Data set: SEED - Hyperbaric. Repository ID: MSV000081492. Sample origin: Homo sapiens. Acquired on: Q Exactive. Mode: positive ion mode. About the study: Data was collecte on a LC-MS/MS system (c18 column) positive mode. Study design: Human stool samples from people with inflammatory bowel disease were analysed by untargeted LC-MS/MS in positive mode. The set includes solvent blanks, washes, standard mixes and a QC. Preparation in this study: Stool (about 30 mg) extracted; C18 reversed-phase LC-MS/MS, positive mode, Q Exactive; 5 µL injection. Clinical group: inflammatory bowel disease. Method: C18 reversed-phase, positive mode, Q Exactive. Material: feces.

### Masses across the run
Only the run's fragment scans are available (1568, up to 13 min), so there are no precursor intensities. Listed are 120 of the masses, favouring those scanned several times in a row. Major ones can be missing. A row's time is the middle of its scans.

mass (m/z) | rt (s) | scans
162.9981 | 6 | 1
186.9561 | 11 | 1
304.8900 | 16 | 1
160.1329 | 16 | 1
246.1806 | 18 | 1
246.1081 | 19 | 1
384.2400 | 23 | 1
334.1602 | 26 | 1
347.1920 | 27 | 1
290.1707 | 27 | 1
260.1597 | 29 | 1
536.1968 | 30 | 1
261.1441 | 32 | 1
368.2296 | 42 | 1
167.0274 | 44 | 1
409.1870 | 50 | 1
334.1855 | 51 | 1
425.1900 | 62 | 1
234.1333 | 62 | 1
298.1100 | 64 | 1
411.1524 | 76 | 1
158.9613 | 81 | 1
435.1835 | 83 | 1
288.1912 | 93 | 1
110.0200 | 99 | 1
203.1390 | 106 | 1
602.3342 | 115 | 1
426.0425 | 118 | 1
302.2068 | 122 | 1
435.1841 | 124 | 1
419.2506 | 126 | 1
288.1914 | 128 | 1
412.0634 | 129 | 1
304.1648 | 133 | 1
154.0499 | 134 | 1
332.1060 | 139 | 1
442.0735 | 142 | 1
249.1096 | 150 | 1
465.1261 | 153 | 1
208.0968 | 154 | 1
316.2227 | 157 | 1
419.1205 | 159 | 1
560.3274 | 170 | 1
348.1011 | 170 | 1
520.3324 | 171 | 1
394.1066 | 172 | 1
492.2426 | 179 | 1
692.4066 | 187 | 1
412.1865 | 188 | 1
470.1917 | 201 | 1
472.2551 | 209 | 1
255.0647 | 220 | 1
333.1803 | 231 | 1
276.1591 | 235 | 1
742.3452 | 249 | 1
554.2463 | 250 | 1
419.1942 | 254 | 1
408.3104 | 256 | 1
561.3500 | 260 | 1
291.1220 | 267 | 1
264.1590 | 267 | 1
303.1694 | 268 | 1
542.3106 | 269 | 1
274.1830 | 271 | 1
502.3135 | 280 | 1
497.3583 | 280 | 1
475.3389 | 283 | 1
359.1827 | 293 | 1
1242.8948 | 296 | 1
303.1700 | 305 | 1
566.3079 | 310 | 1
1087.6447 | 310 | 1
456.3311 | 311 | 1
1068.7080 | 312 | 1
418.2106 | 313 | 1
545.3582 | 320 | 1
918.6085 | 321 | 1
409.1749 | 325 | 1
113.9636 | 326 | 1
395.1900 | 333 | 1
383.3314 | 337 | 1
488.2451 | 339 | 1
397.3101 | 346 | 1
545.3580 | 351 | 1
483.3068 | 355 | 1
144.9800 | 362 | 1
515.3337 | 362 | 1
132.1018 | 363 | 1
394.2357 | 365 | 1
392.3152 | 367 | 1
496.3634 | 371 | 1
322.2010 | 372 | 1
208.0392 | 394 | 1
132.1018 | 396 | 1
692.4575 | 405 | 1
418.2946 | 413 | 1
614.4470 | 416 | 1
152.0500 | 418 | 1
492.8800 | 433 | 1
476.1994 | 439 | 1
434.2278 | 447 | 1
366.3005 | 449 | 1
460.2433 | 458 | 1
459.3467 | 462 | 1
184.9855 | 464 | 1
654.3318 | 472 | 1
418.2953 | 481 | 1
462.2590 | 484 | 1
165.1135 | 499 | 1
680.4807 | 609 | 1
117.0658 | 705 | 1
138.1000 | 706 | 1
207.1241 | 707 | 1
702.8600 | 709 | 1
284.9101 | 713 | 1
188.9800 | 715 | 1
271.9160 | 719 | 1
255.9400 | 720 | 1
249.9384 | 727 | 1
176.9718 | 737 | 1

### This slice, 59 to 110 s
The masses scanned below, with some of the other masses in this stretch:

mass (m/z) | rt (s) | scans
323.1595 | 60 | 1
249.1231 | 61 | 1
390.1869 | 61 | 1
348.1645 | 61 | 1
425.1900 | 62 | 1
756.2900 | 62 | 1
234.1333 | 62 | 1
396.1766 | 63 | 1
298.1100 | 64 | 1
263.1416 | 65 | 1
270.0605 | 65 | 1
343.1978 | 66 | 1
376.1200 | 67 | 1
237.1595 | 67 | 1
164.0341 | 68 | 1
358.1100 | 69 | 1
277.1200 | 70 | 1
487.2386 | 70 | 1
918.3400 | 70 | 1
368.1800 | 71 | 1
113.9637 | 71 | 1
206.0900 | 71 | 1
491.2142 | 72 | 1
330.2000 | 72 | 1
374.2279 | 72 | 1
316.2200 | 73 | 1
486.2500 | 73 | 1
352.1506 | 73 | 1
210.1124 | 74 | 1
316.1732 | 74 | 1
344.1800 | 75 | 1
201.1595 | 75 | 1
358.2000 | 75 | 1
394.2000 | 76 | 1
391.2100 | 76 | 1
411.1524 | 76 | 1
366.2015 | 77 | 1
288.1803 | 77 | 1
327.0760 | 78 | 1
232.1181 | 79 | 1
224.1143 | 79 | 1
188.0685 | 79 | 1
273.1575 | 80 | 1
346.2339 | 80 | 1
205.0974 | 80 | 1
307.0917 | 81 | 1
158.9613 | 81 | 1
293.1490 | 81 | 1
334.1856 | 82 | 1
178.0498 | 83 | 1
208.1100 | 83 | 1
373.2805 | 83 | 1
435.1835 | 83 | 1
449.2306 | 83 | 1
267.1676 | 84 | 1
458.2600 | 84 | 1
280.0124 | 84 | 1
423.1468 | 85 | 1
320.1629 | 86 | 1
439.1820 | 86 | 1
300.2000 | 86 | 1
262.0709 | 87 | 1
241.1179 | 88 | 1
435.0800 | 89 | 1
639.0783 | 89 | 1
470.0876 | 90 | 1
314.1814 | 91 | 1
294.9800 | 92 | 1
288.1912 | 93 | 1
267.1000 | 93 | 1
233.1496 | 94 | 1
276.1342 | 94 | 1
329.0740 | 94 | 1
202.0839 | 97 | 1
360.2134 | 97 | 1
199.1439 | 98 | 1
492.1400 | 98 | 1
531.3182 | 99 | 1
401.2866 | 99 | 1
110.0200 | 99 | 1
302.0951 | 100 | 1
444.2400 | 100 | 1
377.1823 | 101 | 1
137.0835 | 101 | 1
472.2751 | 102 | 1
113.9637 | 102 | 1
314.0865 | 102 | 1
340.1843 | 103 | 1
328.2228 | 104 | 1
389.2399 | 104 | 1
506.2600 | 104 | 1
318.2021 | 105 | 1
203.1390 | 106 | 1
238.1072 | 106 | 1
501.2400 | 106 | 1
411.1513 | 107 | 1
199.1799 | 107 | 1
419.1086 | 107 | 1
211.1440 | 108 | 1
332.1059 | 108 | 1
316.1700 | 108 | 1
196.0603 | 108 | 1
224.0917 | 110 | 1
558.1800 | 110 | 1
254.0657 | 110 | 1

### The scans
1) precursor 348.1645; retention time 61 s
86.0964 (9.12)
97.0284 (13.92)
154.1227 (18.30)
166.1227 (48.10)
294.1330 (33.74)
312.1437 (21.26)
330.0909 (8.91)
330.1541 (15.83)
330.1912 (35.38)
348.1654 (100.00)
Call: Likely formula C15H25NO8 ([M+H]+, ion C15H26NO8+).
Structure candidates for C15H25NO8 [M+H]+, most likely first:
O=C(O)CC1(CNC(=O)C2OC(O)C(O)C(O)C2O)CCCCC1 (in silico) (0.14)
O=C(O)CC1(CNC2OC(C(=O)O)C(O)C(O)C2O)CCCCC1 (in silico) (0.03)
none of these (0.83)
Assigned peaks:
348.1654 C15H26NO8+ precursor
330.1541 C15H24NO7+ (loss of H2O)
312.1437 C15H22NO6+ (loss of 2 H2O)
294.1330 C15H20NO5+ (loss of 3 H2O)
166.1227 C10H16NO+
154.1227 C9H16NO+
97.0284 C5H5O2+
86.0964 C5H12N+

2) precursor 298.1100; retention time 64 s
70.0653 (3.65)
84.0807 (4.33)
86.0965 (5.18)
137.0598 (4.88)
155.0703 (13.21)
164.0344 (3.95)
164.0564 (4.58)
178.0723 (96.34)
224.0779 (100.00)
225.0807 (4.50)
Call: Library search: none. No confident formula. Low-mass fragments fit 155.0703 C8H11O3+, 86.0965 C5H12N+.

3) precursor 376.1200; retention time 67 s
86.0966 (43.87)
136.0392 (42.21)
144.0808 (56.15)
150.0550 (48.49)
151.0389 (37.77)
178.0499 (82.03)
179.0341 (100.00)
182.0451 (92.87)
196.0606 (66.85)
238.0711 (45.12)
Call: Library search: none. Candidate ion formulas, none certain: C13H23NNaO10+, score 0.16; C19H22NO5S+, score 0.13. Low-mass fragments fit 144.0808 C10H10N+, 86.0966 C5H12N+. Commonly read as 86.0966 (leucine or isoleucine immonium), though other structures fit.

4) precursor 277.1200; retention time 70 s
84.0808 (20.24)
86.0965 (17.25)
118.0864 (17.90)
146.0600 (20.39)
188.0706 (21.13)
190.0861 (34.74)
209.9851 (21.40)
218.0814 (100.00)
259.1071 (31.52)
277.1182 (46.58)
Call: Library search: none. No confident formula. Low-mass fragments fit 118.0864 C5H12NO2+, 86.0965 C5H12N+, 84.0808 C5H10N+. Commonly read as 86.0965 (leucine or isoleucine immonium), 84.0808 (lysine or pipecolate immonium), though other structures fit.

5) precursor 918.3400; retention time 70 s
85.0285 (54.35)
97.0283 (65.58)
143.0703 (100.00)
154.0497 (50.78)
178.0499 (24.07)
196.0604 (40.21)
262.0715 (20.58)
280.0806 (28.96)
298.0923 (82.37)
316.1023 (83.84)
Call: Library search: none. No confident formula. Low-mass fragments fit 154.0497 C7H8NO3+, 143.0703 C7H11O3+, 97.0283 C5H5O2+, 85.0285 C4H5O2+.

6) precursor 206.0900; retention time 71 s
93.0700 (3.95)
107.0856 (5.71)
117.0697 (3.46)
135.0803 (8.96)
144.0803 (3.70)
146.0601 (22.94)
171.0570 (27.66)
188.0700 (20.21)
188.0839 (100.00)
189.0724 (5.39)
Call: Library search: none. No confident formula.

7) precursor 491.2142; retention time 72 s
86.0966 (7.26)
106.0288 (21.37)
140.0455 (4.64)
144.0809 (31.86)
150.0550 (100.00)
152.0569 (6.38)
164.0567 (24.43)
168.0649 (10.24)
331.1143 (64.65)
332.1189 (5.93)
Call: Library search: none. No confident formula. Low-mass fragments fit 164.0567 C6H6N5O+, 144.0809 C10H10N+, 86.0966 C5H12N+.

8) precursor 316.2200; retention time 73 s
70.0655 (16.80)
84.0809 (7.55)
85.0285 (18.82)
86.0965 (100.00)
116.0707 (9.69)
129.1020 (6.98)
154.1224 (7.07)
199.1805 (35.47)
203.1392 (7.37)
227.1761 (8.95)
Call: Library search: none. No confident formula. Low-mass fragments fit 116.0707 C5H10NO2+, 86.0965 C5H12N+, 85.0285 C4H5O2+, 84.0809 C5H10N+, 70.0655 C4H8N+. Commonly read as 86.0965 (leucine or isoleucine immonium), 70.0655 (proline immonium), though other structures fit.

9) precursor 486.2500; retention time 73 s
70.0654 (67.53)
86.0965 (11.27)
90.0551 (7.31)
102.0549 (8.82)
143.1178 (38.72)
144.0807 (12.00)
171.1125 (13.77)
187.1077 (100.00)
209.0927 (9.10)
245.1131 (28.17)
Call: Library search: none. No confident formula. Low-mass fragments fit 171.1125 C8H15N2O2+, 144.0807 C10H10N+, 143.1178 C7H15N2O+, 102.0549 C4H8NO2+, 90.0551 C3H8NO2+, 86.0965 C5H12N+, 70.0654 C4H8N+. Commonly read as 70.0654 (proline immonium), though other structures fit.

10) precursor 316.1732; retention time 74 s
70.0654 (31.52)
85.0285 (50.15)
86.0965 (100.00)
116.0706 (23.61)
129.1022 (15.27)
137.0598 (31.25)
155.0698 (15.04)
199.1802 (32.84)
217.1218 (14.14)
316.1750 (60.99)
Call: Best ion formula, uncertain: C15H26NO6+.
Assigned peaks:
316.1750 C15H26NO6+ precursor
217.1218 C14H17O2+
155.0698 C8H11O3+
137.0598 C8H9O2+
116.0706 C5H10NO2+
86.0965 C5H12N+
85.0285 C4H5O2+
70.0654 C4H8N+

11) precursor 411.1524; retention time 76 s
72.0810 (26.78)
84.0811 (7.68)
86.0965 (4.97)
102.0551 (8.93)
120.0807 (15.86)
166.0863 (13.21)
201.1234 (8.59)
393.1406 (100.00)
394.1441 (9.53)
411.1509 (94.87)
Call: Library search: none. Candidate ion formulas, none certain: C20H22F3N2O4+, score 0.75; C20H24N2NaO6+, score 0.16. The first would be C20H21F3N2O4 as [M+H]+. Assuming C20H22F3N2O4+: peaks explained: 393.1406 C20H20F3N2O3+, 201.1234 C9H17N2O3+, 166.0863 C9H12NO2+, 120.0807 C8H10N+, 102.0551 C4H8NO2+, 86.0965 C5H12N+, 84.0811 C5H10N+, 72.0810 C4H10N+.

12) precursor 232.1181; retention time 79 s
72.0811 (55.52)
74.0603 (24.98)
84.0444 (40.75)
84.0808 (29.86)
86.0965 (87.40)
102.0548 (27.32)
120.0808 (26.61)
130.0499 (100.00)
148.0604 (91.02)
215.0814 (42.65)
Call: Best ion formula, uncertain: C10H18NO5+. This scan alone may not settle the call.
Assigned peaks:
148.0604 C5H10NO4+ (loss of C5H8O)
130.0499 C5H8NO3+
120.0808 C8H10N+
102.0548 C4H8NO2+
86.0965 C5H12N+
84.0808 C5H10N+
84.0444 C4H6NO+
74.0603 C3H8NO+
72.0811 C4H10N+

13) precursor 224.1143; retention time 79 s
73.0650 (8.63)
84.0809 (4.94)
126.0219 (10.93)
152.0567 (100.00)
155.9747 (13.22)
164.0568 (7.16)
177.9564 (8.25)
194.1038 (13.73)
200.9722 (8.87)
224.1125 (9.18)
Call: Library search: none. Candidate ion formulas, none certain: C9H14N5O2+, score 0.39. Mass differences fit CH2O to 194.1038. Low-mass fragments fit 164.0568 C6H6N5O+, 73.0650 C4H9O+.

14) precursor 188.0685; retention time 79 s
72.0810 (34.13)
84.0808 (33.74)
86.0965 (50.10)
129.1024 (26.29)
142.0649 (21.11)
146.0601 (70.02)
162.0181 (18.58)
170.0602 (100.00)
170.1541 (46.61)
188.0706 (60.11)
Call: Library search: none. No confident formula. Low-mass fragments fit 142.0649 C10H8N+, 84.0808 C5H10N+. Commonly read as 84.0808 (lysine or pipecolate immonium), though other structures fit.

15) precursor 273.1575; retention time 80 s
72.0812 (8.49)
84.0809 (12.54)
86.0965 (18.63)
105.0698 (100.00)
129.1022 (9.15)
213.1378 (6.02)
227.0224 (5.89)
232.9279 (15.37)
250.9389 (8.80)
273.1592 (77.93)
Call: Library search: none. No confident formula. Low-mass fragments fit 129.1022 C6H13N2O+, 105.0698 C8H9+, 86.0965 C5H12N+, 84.0809 C5H10N+, 72.0812 C4H10N+. Commonly read as 86.0965 (leucine or isoleucine immonium), though other structures fit.

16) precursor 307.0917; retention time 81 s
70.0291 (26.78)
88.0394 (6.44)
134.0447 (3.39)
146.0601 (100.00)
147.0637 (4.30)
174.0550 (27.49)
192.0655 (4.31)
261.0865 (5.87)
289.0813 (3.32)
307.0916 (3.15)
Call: [M+H]+ of C14H14N2O6; best candidate, uncertain: 2-oxindole-3-acetyl-aspartic acid, O=C(O)CC(NC(=O)CC1C(=O)Nc2ccccc21)C(=O)O. Likely class: Carboxylic acids and derivatives.
Structure candidates for C14H14N2O6 [M+H]+, most likely first:
2-oxindole-3-acetyl-aspartic acid, O=C(O)CC(NC(=O)CC1C(=O)Nc2ccccc21)C(=O)O (0.68)
none of these (0.32)
Assigned peaks:
307.0916 C14H15N2O6+ precursor
261.0865 C13H13N2O4+ (loss of CH2O2)
192.0655 C10H10NO3+
174.0550 C10H8NO2+
146.0601 C9H8NO+
88.0394 C3H6NO2+
70.0291 C3H4NO+

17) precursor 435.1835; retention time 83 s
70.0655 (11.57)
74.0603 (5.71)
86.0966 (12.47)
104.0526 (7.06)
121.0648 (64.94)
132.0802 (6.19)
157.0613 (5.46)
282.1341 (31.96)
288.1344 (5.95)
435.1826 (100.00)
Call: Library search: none. No confident formula. Low-mass fragments fit 157.0613 C6H9N2O3+, 132.0802 C9H10N+, 121.0648 C8H9O+, 86.0966 C5H12N+, 74.0603 C3H8NO+, 70.0655 C4H8N+. Commonly read as 86.0966 (leucine or isoleucine immonium), 70.0655 (proline immonium), though other structures fit.

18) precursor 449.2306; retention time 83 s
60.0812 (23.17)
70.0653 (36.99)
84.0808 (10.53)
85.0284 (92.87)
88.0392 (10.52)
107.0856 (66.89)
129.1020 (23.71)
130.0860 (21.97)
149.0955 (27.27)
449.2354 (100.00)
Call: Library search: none. Candidate ion formulas, none certain: C20H37N2O7S+, score 0.08. Low-mass fragments fit 130.0860 C6H12NO2+, 129.1020 C6H13N2O+, 107.0856 C8H11+, 88.0392 C3H6NO2+, 85.0284 C4H5O2+, 84.0808 C5H10N+, 70.0653 C4H8N+, 60.0812 C3H10N+. Commonly read as 85.0284 (the acylcarnitine marker), 70.0653 (proline immonium), though other structures fit.

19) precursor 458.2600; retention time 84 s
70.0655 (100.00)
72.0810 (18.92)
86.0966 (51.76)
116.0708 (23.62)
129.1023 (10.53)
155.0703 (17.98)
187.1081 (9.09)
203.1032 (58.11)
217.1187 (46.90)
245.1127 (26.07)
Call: Best ion formula, uncertain: C20H36N5O7+.
Assigned peaks:
245.1127 C10H17N2O5+
217.1187 C9H17N2O4+
203.1032 C8H15N2O4+
187.1081 C8H15N2O3+
155.0703 C8H11O3+
129.1023 C6H13N2O+
116.0708 C5H10NO2+
86.0966 C5H12N+
72.0810 C4H10N+
70.0655 C4H8N+

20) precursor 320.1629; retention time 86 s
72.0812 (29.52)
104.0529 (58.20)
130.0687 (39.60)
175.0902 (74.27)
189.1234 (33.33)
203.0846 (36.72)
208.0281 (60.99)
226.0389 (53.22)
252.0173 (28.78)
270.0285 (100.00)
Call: Best ion formula, uncertain: C13H26N3O4S+. The call may need more than this one scan.
Structure candidates for C13H25N3O4S [M+H]+, most likely first:
Gly-Leu-Met, CSCCC(NC(=O)C(CC(C)C)NC(=O)CN)C(=O)O (0.11)
none of these (0.89)
Assigned peaks:
203.0846 C8H15N2O2S+
189.1234 C8H17N2O3+
175.0902 C7H15N2OS+
130.0687 C6H12NS+
104.0529 C4H10NS+
72.0812 C4H10N+

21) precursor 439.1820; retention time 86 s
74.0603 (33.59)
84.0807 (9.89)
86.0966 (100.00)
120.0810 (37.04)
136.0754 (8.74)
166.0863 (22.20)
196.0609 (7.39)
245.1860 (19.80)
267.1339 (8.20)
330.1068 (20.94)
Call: Best ion formula, uncertain: C19H27N4O8+. Another ion of the same compound would help confirm this.
Assigned peaks:
330.1068 C13H18N2O8+•
267.1339 C13H19N2O4+
196.0609 C9H10NO4+
166.0863 C9H12NO2+
136.0754 C8H10NO+
120.0810 C8H10N+
86.0966 C5H12N+
84.0807 C5H10N+
74.0603 C3H8NO+

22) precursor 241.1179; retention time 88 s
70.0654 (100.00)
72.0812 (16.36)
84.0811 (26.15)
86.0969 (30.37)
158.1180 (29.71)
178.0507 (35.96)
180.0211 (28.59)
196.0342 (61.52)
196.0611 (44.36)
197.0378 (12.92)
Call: Best ion formula, uncertain: C11H17N2O4+.
Assigned peaks:
196.0611 C9H10NO4+ (loss of C2H7N)
178.0507 C9H8NO3+
158.1180 C8H16NO2+ (loss of C3HNO2)
86.0969 C5H12N+
84.0811 C5H10N+
72.0812 C4H10N+
70.0654 C4H8N+

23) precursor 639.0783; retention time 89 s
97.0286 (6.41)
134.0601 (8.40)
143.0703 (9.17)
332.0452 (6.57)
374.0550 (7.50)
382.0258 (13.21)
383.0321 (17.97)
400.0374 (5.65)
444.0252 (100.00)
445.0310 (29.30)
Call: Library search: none. No confident formula. Low-mass fragments fit 143.0703 C7H11O3+, 97.0286 C5H5O2+.

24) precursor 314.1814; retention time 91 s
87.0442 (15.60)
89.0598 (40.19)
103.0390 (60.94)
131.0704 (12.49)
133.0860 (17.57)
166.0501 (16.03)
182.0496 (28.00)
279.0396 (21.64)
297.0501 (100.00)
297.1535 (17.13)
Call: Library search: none. No confident formula. Low-mass fragments fit 133.0860 C6H13O3+, 103.0390 C4H7O3+, 89.0598 C4H9O2+, 87.0442 C4H7O2+. Commonly read as 133.0860 (polyethylene glycol unit), 89.0598 (polyethylene glycol unit), though other structures fit.

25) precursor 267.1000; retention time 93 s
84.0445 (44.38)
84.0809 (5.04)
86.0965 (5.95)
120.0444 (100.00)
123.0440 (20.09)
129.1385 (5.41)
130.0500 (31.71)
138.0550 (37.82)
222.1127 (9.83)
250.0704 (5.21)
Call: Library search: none. Candidate ion formulas, none certain: C9H19N2O5S+, score 0.80. The first would be C9H18N2O5S as [M+H]+. Assuming C9H19N2O5S+: peaks explained: 138.0550 C7H8NO2+, 130.0500 C5H8NO3+, 129.1385 C7H17N2+, 123.0440 C7H7O2+, 120.0444 C7H6NO+, 86.0965 C5H12N+, 84.0809 C5H10N+, 84.0445 C4H6NO+.

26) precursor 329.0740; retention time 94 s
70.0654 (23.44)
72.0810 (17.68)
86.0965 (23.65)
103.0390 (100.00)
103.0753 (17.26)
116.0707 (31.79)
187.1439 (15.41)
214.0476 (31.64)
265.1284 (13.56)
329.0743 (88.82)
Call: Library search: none. Candidate ion formulas, none certain: C14H14N2NaO6+, score 0.39. Low-mass fragments fit 116.0707 C5H10NO2+, 103.0753 C5H11O2+, 103.0390 C4H7O3+, 86.0965 C5H12N+, 72.0810 C4H10N+, 70.0654 C4H8N+. Commonly read as 86.0965 (leucine or isoleucine immonium), 70.0654 (proline immonium), though other structures fit.

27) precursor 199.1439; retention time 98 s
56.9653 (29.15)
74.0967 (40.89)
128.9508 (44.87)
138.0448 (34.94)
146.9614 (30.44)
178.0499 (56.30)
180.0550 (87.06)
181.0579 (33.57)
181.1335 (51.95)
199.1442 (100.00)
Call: Likely formula C10H18N2O2 ([M+H]+, ion C10H19N2O2+). Much of the strong signal is not assigned to this ion.

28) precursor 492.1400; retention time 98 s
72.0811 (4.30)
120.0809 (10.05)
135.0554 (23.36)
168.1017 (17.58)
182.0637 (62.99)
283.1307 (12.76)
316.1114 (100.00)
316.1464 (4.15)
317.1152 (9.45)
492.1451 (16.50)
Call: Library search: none. Candidate ion formulas, none certain: C20H27N3NaO8S+, score 0.09. Low-mass fragments fit 120.0809 C8H10N+.

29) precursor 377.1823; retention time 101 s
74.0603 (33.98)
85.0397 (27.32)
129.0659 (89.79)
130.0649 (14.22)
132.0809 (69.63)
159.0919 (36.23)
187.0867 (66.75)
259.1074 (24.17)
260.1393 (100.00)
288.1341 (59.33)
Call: Tentatively CC(NC(=O)C(Cc1c[nH]c2ccccc12)NC(=O)C(N)C(C)O)C(=O)O or a related isomer (C18H24N4O5, [M+H]+).
Assigned peaks:
288.1341 C15H18N3O3+ (loss of C3H7NO2)
260.1393 C14H18N3O2+
259.1074 C14H15N2O3+
187.0867 C11H11N2O+
159.0919 C10H11N2+
132.0809 C9H10N+
130.0649 C9H8N+
129.0659 C5H9N2O2+
85.0397 C3H5N2O+
74.0603 C3H8NO+

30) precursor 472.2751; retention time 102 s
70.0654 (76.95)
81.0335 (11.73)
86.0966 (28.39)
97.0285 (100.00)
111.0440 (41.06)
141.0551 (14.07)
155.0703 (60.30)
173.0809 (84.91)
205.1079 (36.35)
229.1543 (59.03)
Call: The ion is C20H42NO11+. Likely class: Organooxygen compounds.
Assigned peaks:
205.1079 C9H17O5+
173.0809 C8H13O4+
155.0703 C8H11O3+
141.0551 C7H9O3+
111.0440 C6H7O2+
97.0285 C5H5O2+
81.0335 C5H5O+

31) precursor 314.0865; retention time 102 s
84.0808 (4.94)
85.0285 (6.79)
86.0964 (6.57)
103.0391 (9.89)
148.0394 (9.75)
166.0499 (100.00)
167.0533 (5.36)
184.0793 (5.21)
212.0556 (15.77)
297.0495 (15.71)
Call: Tentatively CC(O)(CC(Nc1cc(C(=O)O)ccc1O)C(=O)O)C(=O)O or a related isomer (C13H15NO8, [M+H]+). Likely class: Carboxylic acids and derivatives.
Structure candidates for C13H15NO8 [M+H]+, most likely first:
CC(O)(CC(Nc1cc(C(=O)O)ccc1O)C(=O)O)C(=O)O (0.17)
none of these (0.83)
Assigned peaks:
212.0556 C9H10NO5+
166.0499 C8H8NO3+
148.0394 C8H6NO2+
103.0391 C4H7O3+
86.0964 C5H12N+
85.0285 C4H5O2+
84.0808 C5H10N+

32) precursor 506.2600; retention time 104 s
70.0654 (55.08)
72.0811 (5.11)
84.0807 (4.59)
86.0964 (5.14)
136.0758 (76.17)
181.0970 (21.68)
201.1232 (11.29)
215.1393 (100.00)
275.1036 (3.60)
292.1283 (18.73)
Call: Likely formula C24H35N5O7 ([M+H]+, ion C24H36N5O7+).
Structure candidates for C24H35N5O7 [M+H]+, most likely first:
CC(C)C(NC(=O)C1CCCN1C(=O)C(CCC(N)=O)NC(=O)C(N)Cc1ccc(O)cc1)C(=O)O (in silico) (0.20)
CC(C)C(NC(=O)C(CCC(N)=O)NC(=O)C(N)Cc1ccc(O)cc1)C(=O)N1CCCC1C(=O)O (0.04)
none of these (0.76)
Assigned peaks:
292.1283 C14H18N3O4+
215.1393 C10H19N2O3+
201.1232 C9H17N2O3+
181.0970 C9H13N2O2+
136.0758 C8H10NO+
86.0964 C5H12N+
84.0807 C5H10N+
72.0811 C4H10N+
70.0654 C4H8N+

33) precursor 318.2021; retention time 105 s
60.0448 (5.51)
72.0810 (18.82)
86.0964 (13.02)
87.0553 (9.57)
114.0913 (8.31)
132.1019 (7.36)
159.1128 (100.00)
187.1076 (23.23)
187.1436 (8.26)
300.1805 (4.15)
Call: Likely formula C14H27N3O5 ([M+H]+, ion C14H28N3O5+). Likely class: Carboxylic acids and derivatives.
Structure candidates for C14H27N3O5 [M+H]+, most likely first:
Ser-Val-Leu, CC(C)CC(NC(=O)C(NC(=O)C(N)CO)C(C)C)C(=O)O (0.15)
Ser-Val-Ile, CCC(C)C(NC(=O)C(NC(=O)C(N)CO)C(C)C)C(=O)O (0.12)
none of these (0.73)
Assigned peaks:
187.1436 C9H19N2O2+
187.1076 C8H15N2O3+
159.1128 C7H15N2O2+
132.1019 C6H14NO2+
114.0913 C6H12NO+
87.0553 C3H7N2O+
86.0964 C5H12N+
72.0810 C4H10N+
60.0448 C2H6NO+

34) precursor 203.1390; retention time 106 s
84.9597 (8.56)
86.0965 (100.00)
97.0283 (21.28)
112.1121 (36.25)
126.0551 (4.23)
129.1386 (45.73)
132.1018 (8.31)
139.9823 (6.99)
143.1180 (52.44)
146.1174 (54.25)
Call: The ion is C9H19N2O3+. Likely class: Carboxylic acids and derivatives.
Assigned peaks:
146.1174 C7H16NO2+ (loss of C2H3NO)
143.1180 C7H15N2O+ (loss of C2H4O2)
132.1018 C6H14NO2+ (loss of C3H5NO)
129.1386 C7H17N2+ (loss of C2H2O3)
126.0551 C6H8NO2+
112.1121 C7H14N+ (loss of C2H5NO3)
97.0283 C5H5O2+
86.0965 C5H12N+

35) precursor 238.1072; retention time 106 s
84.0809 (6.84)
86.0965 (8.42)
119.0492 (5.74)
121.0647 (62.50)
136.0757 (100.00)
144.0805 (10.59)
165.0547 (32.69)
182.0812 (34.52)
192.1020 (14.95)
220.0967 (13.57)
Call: C12H15NO4, [M+H]+: CCC(=O)NC(Cc1ccc(O)cc1)C(=O)O or an isomer (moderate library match).
Assigned peaks:
220.0967 C12H14NO3+ (loss of H2O)
192.1020 C11H14NO2+ (loss of CH2O2)
182.0812 C9H12NO3+ (loss of C3H4O)
165.0547 C9H9O3+ (loss of C3H7NO)
136.0757 C8H10NO+
121.0647 C8H9O+
119.0492 C8H7O+
86.0965 C5H12N+

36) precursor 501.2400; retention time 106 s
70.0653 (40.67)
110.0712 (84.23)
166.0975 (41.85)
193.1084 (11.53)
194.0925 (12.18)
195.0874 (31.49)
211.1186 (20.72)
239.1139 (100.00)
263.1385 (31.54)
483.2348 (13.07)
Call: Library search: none. Candidate ion formulas, none certain: C18H37N4O12+, score 0.48. Low-mass fragments fit 166.0975 C8H12N3O+, 110.0712 C5H8N3+, 70.0653 C4H8N+. Commonly read as 110.0712 (histidine immonium), 70.0653 (proline immonium), though other structures fit.

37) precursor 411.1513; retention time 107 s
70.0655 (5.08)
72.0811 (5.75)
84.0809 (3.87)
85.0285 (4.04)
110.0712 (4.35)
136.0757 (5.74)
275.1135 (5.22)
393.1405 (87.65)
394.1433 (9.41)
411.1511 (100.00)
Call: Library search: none. Candidate ion formulas, none certain: C17H23N4O8+, score 0.40; C18H27N4O3S2+, score 0.12. Mass differences fit H2O to 393.1405. Low-mass fragments fit 136.0757 C8H10NO+, 72.0811 C4H10N+, 70.0655 C4H8N+.

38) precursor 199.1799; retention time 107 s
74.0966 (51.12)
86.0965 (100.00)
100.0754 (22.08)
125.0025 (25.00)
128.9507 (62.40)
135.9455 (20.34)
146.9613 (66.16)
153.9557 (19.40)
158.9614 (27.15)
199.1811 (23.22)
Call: Best ion formula, uncertain: C11H23N2O+. Possibly formed in the source. Much of the strong signal is not assigned to this ion.

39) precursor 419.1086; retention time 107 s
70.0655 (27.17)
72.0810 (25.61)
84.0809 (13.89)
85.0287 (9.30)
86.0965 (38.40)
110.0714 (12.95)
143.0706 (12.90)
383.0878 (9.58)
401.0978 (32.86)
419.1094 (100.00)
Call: Level 4: C19H18N2O9 | [M+H]+.
Assigned peaks:
419.1094 C19H19N2O9+ precursor
401.0978 C19H17N2O8+ (loss of H2O)
383.0878 C19H15N2O7+ (loss of 2 H2O)
143.0706 C7H11O3+
86.0965 C5H12N+
85.0287 C4H5O2+
84.0809 C5H10N+
72.0810 C4H10N+
70.0655 C4H8N+

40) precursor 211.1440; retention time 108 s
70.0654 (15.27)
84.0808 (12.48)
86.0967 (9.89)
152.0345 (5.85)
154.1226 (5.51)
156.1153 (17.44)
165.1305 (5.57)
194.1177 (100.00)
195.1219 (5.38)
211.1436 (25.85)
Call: Likely formula C11H15NO2 ([M+NH4]+, ion C11H19N2O2+).
Structure candidates for C11H15NO2 [M+NH4]+, most likely first:
CN(C)CC1COc2ccccc2O1 (0.13)
n-methylsalsolinol, CC1c2cc(O)c(O)cc2CCN1C (0.06)
none of these (0.81)
Assigned peaks:
211.1436 C11H19N2O2+ precursor
194.1177 C11H16NO2+ (loss of NH3)
154.1226 C9H16NO+ (loss of C2H3NO)
86.0967 C5H12N+
84.0808 C5H10N+
70.0654 C4H8N+

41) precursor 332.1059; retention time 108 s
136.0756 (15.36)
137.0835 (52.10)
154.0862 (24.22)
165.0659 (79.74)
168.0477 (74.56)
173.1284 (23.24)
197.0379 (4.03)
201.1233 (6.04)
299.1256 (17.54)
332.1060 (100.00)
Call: Likely formula C16H17N3O3S ([M+H]+, ion C16H18N3O3S+). Likely class: Benzimidazoles.
Structure candidates for C16H17N3O3S [M+H]+, most likely first:
COc1ccc2nc(SCc3[nH]cc(C)c(=O)c3C)[nH]c2c1O (in silico) (0.11)
none of these (0.89)
Assigned peaks:
332.1060 C16H18N3O3S+ precursor
299.1256 C16H17N3O3+•
197.0379 C8H9N2O2S+
168.0477 C8H10NOS+
165.0659 C8H9N2O2+
154.0862 C8H12NO2+
137.0835 C8H11NO+•
136.0756 C8H10NO+

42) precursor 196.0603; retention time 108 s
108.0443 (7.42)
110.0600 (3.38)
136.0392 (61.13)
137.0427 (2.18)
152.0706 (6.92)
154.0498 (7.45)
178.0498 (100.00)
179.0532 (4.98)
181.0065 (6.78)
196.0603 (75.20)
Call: Likely formula C9H9NO4 ([M+H]+, ion C9H10NO4+).
Assigned peaks:
196.0603 C9H10NO4+ precursor
178.0498 C9H8NO3+ (loss of H2O)
154.0498 C7H8NO3+ (loss of C2H2O)
152.0706 C8H10NO2+ (loss of CO2)
136.0392 C7H6NO2+ (loss of C2H4O2)
108.0443 C6H6NO+ (loss of C3H4O3)

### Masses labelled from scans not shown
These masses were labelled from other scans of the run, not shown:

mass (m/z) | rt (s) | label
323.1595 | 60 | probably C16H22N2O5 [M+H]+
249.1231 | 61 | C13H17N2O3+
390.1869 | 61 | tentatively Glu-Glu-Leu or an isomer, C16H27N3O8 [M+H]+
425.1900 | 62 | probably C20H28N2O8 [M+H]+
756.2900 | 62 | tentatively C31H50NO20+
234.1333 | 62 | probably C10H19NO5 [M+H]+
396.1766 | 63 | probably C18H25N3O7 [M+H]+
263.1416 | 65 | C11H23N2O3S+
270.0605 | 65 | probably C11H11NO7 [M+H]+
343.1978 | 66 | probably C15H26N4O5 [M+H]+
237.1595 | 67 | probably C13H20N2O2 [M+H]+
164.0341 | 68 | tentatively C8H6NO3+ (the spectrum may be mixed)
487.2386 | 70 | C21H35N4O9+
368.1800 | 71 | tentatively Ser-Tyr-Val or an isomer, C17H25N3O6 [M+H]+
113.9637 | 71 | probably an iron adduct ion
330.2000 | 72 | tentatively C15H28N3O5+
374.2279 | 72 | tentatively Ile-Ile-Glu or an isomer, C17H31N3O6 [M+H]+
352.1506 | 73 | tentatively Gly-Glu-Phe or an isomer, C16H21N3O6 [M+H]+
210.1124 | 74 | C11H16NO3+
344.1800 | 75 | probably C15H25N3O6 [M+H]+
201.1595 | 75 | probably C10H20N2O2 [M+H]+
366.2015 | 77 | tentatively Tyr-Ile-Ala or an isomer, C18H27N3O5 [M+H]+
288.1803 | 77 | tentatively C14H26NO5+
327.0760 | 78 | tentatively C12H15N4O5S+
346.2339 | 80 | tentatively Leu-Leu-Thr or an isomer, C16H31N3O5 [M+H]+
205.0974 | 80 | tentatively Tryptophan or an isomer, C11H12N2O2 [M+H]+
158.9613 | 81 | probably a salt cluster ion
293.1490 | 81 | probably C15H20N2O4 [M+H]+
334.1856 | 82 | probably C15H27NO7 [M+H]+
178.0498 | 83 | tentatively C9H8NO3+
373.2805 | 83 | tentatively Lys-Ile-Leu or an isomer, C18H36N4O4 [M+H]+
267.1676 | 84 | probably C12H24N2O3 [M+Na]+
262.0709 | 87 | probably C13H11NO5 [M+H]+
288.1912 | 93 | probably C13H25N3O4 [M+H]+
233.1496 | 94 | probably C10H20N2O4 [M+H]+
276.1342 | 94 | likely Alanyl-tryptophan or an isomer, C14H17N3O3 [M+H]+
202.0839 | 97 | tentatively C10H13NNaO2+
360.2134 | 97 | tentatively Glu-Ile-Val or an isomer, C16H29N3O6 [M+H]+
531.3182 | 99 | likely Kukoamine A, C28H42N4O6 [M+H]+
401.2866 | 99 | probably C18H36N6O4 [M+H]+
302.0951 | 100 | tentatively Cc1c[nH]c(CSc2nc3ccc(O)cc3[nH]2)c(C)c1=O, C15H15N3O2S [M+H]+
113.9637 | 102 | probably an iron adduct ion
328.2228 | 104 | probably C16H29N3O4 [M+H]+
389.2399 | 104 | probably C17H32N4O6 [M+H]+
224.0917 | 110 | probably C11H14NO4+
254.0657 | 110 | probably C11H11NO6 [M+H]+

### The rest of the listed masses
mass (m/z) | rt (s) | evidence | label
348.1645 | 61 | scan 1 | probably C15H25NO8 [M+H]+
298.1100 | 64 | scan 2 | not assigned
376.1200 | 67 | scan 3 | not assigned
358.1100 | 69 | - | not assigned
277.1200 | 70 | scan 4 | not assigned
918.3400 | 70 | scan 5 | not assigned
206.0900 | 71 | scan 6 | not assigned
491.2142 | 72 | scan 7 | not assigned
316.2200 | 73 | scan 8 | not assigned
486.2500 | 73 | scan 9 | not assigned
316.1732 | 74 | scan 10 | tentatively C15H26NO6+
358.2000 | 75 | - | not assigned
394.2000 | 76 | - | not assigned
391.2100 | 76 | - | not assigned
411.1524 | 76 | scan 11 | not assigned
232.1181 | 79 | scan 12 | tentatively C10H18NO5+
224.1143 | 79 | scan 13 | not assigned
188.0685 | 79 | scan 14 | not assigned
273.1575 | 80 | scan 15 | not assigned
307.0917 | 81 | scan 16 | tentatively 2-oxindole-3-acetyl-aspartic acid, C14H14N2O6 [M+H]+
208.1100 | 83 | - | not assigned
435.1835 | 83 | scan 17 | not assigned
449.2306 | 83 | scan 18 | not assigned
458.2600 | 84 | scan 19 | tentatively C20H36N5O7+
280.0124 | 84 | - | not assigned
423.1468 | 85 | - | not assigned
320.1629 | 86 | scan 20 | tentatively C13H26N3O4S+
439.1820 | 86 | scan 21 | tentatively C19H27N4O8+
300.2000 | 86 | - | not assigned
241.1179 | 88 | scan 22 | tentatively C11H17N2O4+
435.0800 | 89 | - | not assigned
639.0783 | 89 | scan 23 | not assigned
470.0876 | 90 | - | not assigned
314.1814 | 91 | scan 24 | not assigned
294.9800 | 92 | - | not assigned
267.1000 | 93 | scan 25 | not assigned
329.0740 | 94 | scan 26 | not assigned
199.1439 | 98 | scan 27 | probably C10H18N2O2 [M+H]+ (the spectrum may be mixed)
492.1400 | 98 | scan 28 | not assigned
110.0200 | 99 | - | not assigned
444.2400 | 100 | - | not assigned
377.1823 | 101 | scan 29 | tentatively CC(NC(=O)C(Cc1c[nH]c2ccccc12)NC(=O)C(N)C(C)O)C(=O)O or an isomer, C18H24N4O5 [M+H]+
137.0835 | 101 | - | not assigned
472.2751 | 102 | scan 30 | C20H42NO11+
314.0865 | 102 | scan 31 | tentatively CC(O)(CC(Nc1cc(C(=O)O)ccc1O)C(=O)O)C(=O)O or an isomer, C13H15NO8 [M+H]+
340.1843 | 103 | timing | probably [M+Na]+ of the molecule that gives 318.2021 (C14H27N3O5)
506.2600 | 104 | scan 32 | probably C24H35N5O7 [M+H]+
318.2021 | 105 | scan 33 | probably C14H27N3O5 [M+H]+
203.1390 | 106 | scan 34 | C9H19N2O3+
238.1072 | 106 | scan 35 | tentatively CCC(=O)NC(Cc1ccc(O)cc1)C(=O)O or an isomer, C12H15NO4 [M+H]+
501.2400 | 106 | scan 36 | not assigned
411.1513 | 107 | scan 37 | not assigned
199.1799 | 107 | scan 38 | tentatively C11H23N2O+ (the spectrum may be mixed)
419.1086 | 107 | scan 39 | probably C19H18N2O9 [M+H]+
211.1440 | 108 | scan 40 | probably C11H15NO2 [M+NH4]+
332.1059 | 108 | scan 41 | probably C16H17N3O3S [M+H]+
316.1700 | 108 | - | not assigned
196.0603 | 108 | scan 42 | probably C9H9NO4 [M+H]+
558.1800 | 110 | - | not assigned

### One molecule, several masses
- At 105 s, 2 masses probably come from one molecule, C14H27N3O5: 318.2021 [M+H]+ and 340.1843 [M+Na]+.